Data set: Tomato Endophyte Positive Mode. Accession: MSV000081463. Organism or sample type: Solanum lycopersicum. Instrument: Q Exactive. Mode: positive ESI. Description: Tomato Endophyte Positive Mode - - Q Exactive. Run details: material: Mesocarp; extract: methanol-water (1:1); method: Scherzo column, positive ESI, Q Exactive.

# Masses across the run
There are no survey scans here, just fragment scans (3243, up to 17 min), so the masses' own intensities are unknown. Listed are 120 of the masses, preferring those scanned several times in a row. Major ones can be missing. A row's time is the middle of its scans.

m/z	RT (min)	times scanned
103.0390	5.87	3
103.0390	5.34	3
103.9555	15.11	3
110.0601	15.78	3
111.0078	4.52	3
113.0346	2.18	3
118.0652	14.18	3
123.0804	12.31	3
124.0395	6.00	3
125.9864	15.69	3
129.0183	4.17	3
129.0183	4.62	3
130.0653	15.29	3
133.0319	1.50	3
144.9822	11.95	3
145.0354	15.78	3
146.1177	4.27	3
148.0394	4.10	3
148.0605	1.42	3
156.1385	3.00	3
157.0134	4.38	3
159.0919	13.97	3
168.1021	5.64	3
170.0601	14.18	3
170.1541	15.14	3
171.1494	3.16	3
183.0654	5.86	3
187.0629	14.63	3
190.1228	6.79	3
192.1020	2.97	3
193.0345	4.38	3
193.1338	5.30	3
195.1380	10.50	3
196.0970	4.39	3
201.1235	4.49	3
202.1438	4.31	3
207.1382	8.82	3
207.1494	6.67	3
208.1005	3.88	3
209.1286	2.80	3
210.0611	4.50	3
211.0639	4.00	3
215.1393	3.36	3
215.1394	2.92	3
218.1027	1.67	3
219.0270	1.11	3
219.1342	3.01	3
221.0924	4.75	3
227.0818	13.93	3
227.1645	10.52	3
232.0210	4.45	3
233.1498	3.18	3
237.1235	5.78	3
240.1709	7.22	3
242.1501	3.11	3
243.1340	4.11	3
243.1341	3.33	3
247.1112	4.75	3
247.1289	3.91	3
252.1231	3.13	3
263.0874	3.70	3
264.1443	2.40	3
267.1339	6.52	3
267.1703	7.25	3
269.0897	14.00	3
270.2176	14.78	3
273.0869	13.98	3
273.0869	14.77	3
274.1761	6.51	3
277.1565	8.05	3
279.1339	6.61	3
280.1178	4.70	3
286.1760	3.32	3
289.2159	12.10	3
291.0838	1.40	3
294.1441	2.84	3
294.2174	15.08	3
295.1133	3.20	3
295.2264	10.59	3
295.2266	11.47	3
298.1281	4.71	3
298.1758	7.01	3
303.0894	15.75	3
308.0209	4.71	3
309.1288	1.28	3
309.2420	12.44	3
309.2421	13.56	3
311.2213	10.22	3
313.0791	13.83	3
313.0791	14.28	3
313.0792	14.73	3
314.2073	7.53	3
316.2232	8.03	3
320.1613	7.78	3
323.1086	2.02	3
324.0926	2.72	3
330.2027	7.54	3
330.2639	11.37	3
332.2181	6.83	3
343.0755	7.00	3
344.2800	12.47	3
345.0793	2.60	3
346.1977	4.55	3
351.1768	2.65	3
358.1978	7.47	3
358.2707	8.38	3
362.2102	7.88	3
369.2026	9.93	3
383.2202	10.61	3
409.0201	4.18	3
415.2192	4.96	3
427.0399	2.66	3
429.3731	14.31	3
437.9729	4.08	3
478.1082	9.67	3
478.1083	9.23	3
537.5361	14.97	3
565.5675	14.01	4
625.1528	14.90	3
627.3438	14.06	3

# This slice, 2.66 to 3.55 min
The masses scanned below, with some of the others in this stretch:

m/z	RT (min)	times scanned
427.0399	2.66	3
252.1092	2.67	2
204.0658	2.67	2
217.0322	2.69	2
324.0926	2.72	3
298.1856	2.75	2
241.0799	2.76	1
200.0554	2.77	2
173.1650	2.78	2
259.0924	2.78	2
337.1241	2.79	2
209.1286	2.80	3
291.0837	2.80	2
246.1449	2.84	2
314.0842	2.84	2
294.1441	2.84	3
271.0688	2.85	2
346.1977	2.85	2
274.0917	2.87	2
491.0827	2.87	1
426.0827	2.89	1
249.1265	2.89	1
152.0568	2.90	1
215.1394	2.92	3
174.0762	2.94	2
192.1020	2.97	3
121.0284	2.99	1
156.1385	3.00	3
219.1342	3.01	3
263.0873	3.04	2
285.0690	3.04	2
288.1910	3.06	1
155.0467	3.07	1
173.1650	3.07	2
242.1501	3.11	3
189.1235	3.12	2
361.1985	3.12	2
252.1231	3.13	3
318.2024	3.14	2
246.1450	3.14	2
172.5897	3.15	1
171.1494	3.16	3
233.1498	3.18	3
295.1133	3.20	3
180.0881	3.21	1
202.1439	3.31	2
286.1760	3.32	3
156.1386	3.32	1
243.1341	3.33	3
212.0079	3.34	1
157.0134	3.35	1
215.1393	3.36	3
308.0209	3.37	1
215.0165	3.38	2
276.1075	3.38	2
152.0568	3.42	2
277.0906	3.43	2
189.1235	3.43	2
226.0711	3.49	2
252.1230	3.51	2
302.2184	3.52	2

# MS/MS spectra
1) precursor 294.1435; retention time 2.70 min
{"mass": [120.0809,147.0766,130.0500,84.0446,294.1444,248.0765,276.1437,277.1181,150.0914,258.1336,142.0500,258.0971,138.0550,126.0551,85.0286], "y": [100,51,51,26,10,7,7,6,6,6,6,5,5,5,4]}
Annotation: [M+H]+ of C14H19N3O4. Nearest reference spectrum Phe-Gln, NC(=O)CCC(NC(=O)C(N)Cc1ccccc1)C(=O)O; the fit is partial, so an isomer is as likely.
Peaks: 84.0446: C4H6NO+ | 120.0809: C8H10N+ | 126.0551: C6H8NO2+ | 130.0500: C5H8NO3+ | 138.0550: C7H8NO2+ | 147.0766: C5H11N2O3+ | 277.1181: C14H17N2O4+ | 294.1444: C14H20N3O4+ (precursor)

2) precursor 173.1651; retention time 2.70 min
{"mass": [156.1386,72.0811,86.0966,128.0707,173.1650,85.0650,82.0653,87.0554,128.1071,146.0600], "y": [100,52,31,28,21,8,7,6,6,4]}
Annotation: Ion C9H21N2O+, likely [M+H]+ of C9H20N2O; structure open.
Peaks: 72.0811: C4H10N+ | 82.0653: C5H8N+ | 85.0650: C5H9O+ | 86.0966: C5H12N+ | 87.0554: C3H7N2O+ | 128.1071: C7H14NO+ | 156.1386: C9H18NO+ | 173.1650: C9H21N2O+ (precursor)

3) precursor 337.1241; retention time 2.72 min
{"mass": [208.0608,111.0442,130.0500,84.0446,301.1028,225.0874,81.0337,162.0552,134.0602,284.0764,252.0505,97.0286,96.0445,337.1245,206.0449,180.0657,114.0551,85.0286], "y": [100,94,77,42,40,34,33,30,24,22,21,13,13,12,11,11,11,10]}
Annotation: Ion C12H21N2O9+, likely [M+H]+ of C12H20N2O9; structure open. Class: Carboxylic acids and derivatives.
Peaks: 81.0337: C5H5O+ | 84.0446: C4H6NO+ | 85.0286: C4H5O2+ | 96.0445: C5H6NO+ | 97.0286: C5H5O2+ | 111.0442: C6H7O2+ | 114.0551: C5H8NO2+ | 130.0500: C5H8NO3+ | 134.0602: C8H8NO+ | 162.0552: C9H8NO2+ | 180.0657: C9H10NO3+ | 206.0449: C10H8NO4+ | 208.0608: C10H10NO4+ | 225.0874: C10H13N2O4+ | 252.0505: C11H10NO6+ | 284.0764: C12H14NO7+ | 301.1028: C12H17N2O7+ | 337.1245: C12H21N2O9+ (precursor)

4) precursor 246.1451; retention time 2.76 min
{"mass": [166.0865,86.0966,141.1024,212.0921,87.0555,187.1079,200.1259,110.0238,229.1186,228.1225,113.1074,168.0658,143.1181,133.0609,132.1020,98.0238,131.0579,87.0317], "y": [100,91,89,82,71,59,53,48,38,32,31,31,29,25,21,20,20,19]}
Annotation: [M+H]+ of C10H19N3O4; a weak lead is Asn-Leu, CC(C)CC(NC(=O)C(N)CC(N)=O)C(=O)O or something close to it. Class: Carboxylic acids and derivatives.
Possible structures for C10H19N3O4 [M+H]+ (probability): Asn-Leu, CC(C)CC(NC(=O)C(N)CC(N)=O)C(=O)O: 0.40 | Asparaginyl-Isoleucine, CCC(C)C(NC(=O)C(N)CC(N)=O)C(=O)O: 0.05 | none of these: 0.55
Peaks: 86.0966: C5H12N+ | 87.0555: C3H7N2O+ | 98.0238: C4H4NO2+ | 110.0238: C5H4NO2+ | 113.1074: C6H13N2+ | 132.1020: C6H14NO2+ | 133.0609: C4H9N2O3+ | 141.1024: C7H13N2O+ | 143.1181: C7H15N2O+ | 166.0865: C9H12NO2+ | 168.0658: C8H10NO3+ | 187.1079: C8H15N2O3+ | 229.1186: C10H17N2O4+

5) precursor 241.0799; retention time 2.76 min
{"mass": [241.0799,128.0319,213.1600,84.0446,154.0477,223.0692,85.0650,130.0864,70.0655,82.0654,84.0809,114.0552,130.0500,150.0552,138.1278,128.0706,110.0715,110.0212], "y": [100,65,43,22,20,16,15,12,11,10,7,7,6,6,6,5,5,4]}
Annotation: Ion C8H14N2NaO5+, likely [M+Na]+ of C8H14N2O5; structure open.
Peaks: 70.0655: C4H8N+ | 82.0654: C5H8N+ | 84.0446: C4H6NO+ | 84.0809: C5H10N+ | 85.0650: C5H9O+ | 110.0212: C3H5NNaO2+ | 114.0552: C5H8NO2+ | 128.0319: C3H7NNaO3+ | 128.0706: C6H10NO2+ | 130.0500: C5H8NO3+ | 130.0864: C6H12NO2+ | 150.0552: C8H8NO2+ | 154.0477: C5H9NNaO3+ | 223.0692: C8H12N2NaO4+ | 241.0799: C8H14N2NaO5+ (precursor)

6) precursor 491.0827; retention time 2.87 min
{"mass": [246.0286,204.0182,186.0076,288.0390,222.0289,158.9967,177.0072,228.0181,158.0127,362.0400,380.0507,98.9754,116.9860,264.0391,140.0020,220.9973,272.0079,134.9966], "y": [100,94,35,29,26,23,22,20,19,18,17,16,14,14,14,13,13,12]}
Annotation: Reads as metal adduct ion.

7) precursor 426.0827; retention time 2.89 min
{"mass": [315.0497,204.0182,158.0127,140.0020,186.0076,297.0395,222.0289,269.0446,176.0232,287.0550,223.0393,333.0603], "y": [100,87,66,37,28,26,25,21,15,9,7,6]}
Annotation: Reads as metal adduct ion.

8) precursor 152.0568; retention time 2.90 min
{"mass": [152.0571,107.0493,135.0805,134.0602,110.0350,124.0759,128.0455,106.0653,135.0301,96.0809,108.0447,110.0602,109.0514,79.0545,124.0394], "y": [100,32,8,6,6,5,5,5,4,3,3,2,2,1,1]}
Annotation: Ion formula C5H6N5O+; adduct and structure open.

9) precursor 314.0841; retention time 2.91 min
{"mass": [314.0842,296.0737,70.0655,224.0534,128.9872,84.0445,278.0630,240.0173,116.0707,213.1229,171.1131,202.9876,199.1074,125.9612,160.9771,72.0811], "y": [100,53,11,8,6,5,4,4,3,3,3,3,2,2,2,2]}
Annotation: Ion formula probably C11H17NNaO8+. This ion alone may not settle the call.
Peaks: 70.0655: C4H8N+ | 72.0811: C4H10N+ | 84.0445: C4H6NO+ | 116.0707: C5H10NO2+ | 224.0534: C8H11NNaO5+ | 296.0737: C11H15NNaO7+ | 314.0842: C11H17NNaO8+ (precursor)

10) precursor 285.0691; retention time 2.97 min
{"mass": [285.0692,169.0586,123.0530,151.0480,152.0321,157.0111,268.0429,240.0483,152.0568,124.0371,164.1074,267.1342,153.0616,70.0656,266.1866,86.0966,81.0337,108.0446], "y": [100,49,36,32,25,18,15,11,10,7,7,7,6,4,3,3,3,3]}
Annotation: Ion formula probably C9H14N2NaO7+.
Possible structures for C9H14N2O7 [M+Na]+ (probability): NC(=O)CCC(NC(=O)C(O)CC(=O)O)C(=O)O (in silico): 0.09 | NC(=O)CCC(NC(=O)CC(O)C(=O)O)C(=O)O (in silico): 0.05 | none of these: 0.86
Peaks: 70.0656: C4H8N+ | 81.0337: C5H5O+ | 86.0966: C5H12N+ | 108.0446: C6H6NO+ | 123.0530: C4H8N2NaO+ | 124.0371: C4H7NNaO2+ | 151.0480: C5H8N2NaO2+ | 152.0321: C5H7NNaO3+ | 157.0111: C4H6NaO5+ | 169.0586: C5H10N2NaO3+ | 240.0483: C8H11NNaO6+ | 268.0429: C9H11NNaO7+ | 285.0692: C9H14N2NaO7+ (precursor)

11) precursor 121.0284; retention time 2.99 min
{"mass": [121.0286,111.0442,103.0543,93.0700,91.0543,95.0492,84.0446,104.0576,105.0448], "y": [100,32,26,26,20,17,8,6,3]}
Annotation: Ion formula C7H5O2+; adduct and structure open.

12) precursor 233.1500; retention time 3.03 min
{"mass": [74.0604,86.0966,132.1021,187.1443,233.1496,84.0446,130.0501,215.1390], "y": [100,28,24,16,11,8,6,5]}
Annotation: Ion C10H21N2O4+, likely [M+H]+ of C10H20N2O4; structure open.
Peaks: 74.0604: C3H8NO+ | 84.0446: C4H6NO+ | 86.0966: C5H12N+ | 130.0501: C5H8NO3+ | 132.1021: C6H14NO2+ | 187.1443: C9H19N2O2+ | 215.1390: C10H19N2O3+ | 233.1496: C10H21N2O4+ (precursor)

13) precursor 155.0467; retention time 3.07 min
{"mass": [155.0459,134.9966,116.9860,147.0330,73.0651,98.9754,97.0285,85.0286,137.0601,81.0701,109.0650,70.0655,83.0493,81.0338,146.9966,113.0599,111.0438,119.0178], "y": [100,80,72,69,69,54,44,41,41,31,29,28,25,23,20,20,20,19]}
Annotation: Low-mass fragments fit 97.0285 C5H5O2+, 85.0286 C4H5O2+, 83.0493 C5H7O+, 81.0338 C5H5O+, 73.0651 C4H9O+.

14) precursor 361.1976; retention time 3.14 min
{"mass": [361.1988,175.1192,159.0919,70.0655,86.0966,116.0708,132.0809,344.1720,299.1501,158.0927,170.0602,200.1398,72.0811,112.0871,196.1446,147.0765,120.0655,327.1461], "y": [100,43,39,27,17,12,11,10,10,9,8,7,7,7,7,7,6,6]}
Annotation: [M+H]+ of C17H24N6O3; a weak lead is tryptophylarginine, NC(N)=NCCCC(NC(=O)C(N)Cc1c[nH]c2ccccc12)C(=O)O or something close to it. Class: Carboxylic acids and derivatives.
Peaks: 70.0655: C4H8N+ | 72.0811: C4H10N+ | 86.0966: C5H12N+ | 112.0871: C5H10N3+ | 116.0708: C5H10NO2+ | 120.0655: C4H10NO3+ | 132.0809: C9H10N+ | 147.0765: C5H11N2O3+ | 158.0927: C6H12N3O2+ | 159.0919: C10H11N2+ | 170.0602: C11H8NO+ | 175.1192: C6H15N4O2+ | 196.1446: C10H18N3O+ | 200.1398: C9H18N3O2+ | 299.1501: C16H19N4O2+ | 344.1720: C17H22N5O3+ | 361.1988: C17H25N6O3+ (precursor)

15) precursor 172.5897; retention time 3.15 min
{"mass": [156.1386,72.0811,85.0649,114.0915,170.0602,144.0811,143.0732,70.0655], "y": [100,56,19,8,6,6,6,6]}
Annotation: Unassigned.

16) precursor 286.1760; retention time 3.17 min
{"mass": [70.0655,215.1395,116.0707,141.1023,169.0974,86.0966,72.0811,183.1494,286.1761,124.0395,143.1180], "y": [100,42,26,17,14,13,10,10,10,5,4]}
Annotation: [M+H]+ of C13H23N3O4; a weak lead is Ala-Pro-Val, CC(N)C(=O)N1CCCC1C(=O)NC(C(=O)O)C(C)C or something close to it.
Peaks: 70.0655: C4H8N+ | 72.0811: C4H10N+ | 86.0966: C5H12N+ | 116.0707: C5H10NO2+ | 124.0395: C6H6NO2+ | 141.1023: C7H13N2O+ | 143.1180: C7H15N2O+ | 169.0974: C8H13N2O2+ | 183.1494: C10H19N2O+ | 215.1395: C10H19N2O3+ | 286.1761: C13H24N3O4+ (precursor)

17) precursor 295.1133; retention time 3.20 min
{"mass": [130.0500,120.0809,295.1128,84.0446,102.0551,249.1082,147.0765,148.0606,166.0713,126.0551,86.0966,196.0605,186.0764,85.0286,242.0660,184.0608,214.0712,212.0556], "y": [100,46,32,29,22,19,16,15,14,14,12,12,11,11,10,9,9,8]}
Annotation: Ion formula probably C10H19N2O8+.
Peaks: 84.0446: C4H6NO+ | 85.0286: C4H5O2+ | 86.0966: C5H12N+ | 102.0551: C4H8NO2+ | 120.0809: C8H10N+ | 126.0551: C6H8NO2+ | 130.0500: C5H8NO3+ | 147.0765: C5H11N2O3+ | 148.0606: C5H10NO4+ | 166.0713: C5H12NO5+ | 184.0608: C8H10NO4+ | 186.0764: C8H12NO4+ | 196.0605: C9H10NO4+ | 212.0556: C9H10NO5+ | 214.0712: C9H12NO5+ | 242.0660: C10H12NO6+ | 249.1082: C9H17N2O6+ | 295.1128: C10H19N2O8+ (precursor)

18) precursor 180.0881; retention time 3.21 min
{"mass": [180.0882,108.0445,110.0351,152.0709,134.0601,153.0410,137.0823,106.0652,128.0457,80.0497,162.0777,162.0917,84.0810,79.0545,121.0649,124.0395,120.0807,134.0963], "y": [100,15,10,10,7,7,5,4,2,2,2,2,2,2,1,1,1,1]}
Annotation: [M+H]+ of C7H9N5O; a weak lead is CN(C)c1nc2nc[nH]c2c(=O)[nH]1 or something close to it.
Possible structures for C7H9N5O [M+H]+ (probability): CN(C)c1nc2nc[nH]c2c(=O)[nH]1: 0.42 | none of these: 0.58
Peaks: 80.0497: C5H6N+ | 84.0810: C5H10N+ | 110.0351: C4H4N3O+ | 137.0823: C6H9N4+ | 162.0777: C7H8N5+ | 180.0882: C7H10N5O+ (precursor)

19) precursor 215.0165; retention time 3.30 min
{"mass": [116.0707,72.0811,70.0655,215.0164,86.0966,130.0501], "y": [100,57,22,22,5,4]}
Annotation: No annotation.

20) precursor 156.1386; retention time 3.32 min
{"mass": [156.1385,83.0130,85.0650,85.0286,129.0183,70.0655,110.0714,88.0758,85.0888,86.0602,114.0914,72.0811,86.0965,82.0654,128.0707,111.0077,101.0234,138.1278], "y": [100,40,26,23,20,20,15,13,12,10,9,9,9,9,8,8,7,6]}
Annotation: Ion formula probably C9H18NO+.
Peaks: 70.0655: C4H8N+ | 72.0811: C4H10N+ | 82.0654: C5H8N+ | 85.0650: C5H9O+ | 86.0602: C4H8NO+ | 86.0965: C5H12N+ | 88.0758: C4H10NO+ | 114.0914: C6H12NO+ | 138.1278: C9H16N+ | 156.1385: C9H18NO+ (precursor)

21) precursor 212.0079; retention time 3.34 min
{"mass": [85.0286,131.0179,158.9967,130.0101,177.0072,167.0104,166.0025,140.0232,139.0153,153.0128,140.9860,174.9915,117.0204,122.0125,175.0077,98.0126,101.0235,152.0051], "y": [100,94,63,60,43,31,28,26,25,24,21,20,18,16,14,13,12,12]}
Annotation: Neutral losses: CH2O2 to 166.0025.

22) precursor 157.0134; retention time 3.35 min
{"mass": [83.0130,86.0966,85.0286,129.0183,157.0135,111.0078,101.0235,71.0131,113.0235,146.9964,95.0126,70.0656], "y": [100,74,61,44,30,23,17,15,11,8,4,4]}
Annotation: Neutral losses: CO to 129.0183, CH2O2 to 111.0078, C2H2O3 to 83.0130, C3H2O3 to 71.0131. Low-mass fragments fit 113.0235 C5H5O3+, 111.0078 C5H3O3+, 101.0235 C4H5O3+, 85.0286 C4H5O2+, 83.0130 C4H3O2+, 71.0131 C3H3O2+.

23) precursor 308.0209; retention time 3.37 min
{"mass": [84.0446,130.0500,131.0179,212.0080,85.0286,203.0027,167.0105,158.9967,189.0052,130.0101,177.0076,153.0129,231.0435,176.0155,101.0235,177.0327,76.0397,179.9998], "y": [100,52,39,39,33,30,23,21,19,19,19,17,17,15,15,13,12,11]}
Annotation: Low-mass fragments fit 101.0235 C4H5O3+, 85.0286 C4H5O2+, 84.0446 C4H6NO+, 76.0397 C2H6NO2+. Commonly read as 84.0446 (glutamate or glutamine fragment), though other structures fit.

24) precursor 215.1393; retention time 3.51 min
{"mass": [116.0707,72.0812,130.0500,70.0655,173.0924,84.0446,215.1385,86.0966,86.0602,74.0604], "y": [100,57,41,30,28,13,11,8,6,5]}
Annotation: Ion formula C10H19N2O3+; adduct and structure open.
Peaks: 70.0655: C4H8N+ | 72.0812: C4H10N+ | 74.0604: C3H8NO+ | 84.0446: C4H6NO+ | 86.0602: C4H8NO+ | 86.0966: C5H12N+ | 116.0707: C5H10NO2+ | 130.0500: C5H8NO3+ | 173.0924: C7H13N2O3+ | 215.1385: C10H19N2O3+ (precursor)

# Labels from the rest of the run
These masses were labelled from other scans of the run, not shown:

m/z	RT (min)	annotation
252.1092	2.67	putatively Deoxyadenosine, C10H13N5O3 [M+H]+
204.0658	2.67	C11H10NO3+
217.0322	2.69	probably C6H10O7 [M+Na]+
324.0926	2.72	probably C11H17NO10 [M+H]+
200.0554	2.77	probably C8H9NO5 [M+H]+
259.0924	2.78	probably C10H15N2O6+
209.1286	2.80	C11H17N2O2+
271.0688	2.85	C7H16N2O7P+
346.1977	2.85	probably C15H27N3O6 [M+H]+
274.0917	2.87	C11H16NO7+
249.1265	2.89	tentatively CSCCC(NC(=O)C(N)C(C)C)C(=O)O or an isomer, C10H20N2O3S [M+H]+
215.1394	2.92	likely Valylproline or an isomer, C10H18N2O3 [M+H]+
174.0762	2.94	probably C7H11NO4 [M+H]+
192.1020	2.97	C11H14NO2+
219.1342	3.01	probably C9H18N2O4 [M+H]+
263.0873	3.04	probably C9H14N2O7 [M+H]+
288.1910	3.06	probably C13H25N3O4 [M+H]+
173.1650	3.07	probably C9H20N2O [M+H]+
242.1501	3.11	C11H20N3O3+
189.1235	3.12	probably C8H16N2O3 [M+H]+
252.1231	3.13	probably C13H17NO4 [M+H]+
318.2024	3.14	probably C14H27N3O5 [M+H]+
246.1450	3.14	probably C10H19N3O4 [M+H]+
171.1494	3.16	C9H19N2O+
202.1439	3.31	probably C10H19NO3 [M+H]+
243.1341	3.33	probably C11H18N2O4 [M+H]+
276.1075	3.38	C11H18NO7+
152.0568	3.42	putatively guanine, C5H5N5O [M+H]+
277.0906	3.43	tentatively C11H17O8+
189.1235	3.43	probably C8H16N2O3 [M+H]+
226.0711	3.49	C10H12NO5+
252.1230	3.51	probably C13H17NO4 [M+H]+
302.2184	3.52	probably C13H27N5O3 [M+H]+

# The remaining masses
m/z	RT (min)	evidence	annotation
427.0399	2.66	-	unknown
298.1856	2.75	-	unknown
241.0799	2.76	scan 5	probably C8H14N2O5 [M+Na]+
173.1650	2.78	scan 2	probably C9H20N2O [M+H]+
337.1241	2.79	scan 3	probably C12H20N2O9 [M+H]+
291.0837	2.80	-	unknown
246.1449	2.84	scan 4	tentatively Asn-Leu or an isomer, C10H19N3O4 [M+H]+
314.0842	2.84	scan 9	tentatively C11H17NNaO8+
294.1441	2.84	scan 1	tentatively Phe-Gln or an isomer, C14H19N3O4 [M+H]+
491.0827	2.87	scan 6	probably a metal adduct ion
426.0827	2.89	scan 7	probably a metal adduct ion
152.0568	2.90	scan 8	probably C5H6N5O+
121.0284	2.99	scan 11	probably C7H5O2+
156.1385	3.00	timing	probably [M+H-NH3]+ of the molecule that gives 173.1650 (C9H20N2O)
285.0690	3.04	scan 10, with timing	probably [M+Na]+ of the molecule that gives 263.0873 (C9H14N2O7)
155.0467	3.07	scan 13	unknown
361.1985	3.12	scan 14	tentatively tryptophylarginine or an isomer, C17H24N6O3 [M+H]+
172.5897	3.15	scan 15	unknown
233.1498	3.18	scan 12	probably C10H20N2O4 [M+H]+
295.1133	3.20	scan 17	tentatively C10H19N2O8+
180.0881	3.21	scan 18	tentatively CN(C)c1nc2nc[nH]c2c(=O)[nH]1 or an isomer, C7H9N5O [M+H]+
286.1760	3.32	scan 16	tentatively Ala-Pro-Val or an isomer, C13H23N3O4 [M+H]+
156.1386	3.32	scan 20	tentatively C9H18NO+
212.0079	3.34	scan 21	unknown
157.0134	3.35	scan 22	unknown
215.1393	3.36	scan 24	C10H19N2O3+
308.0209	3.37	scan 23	unknown
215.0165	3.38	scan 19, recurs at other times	unknown (perhaps background, or a peak's tail)

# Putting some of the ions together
- At 3.04 min, 2 masses probably come from one molecule, C9H14N2O7: 263.0873 [M+H]+ and 285.0690 [M+Na]+.
- At 3.07 min, 2 masses probably come from one molecule, C9H20N2O: 173.1650 [M+H]+ and 156.1385 [M+H-NH3]+.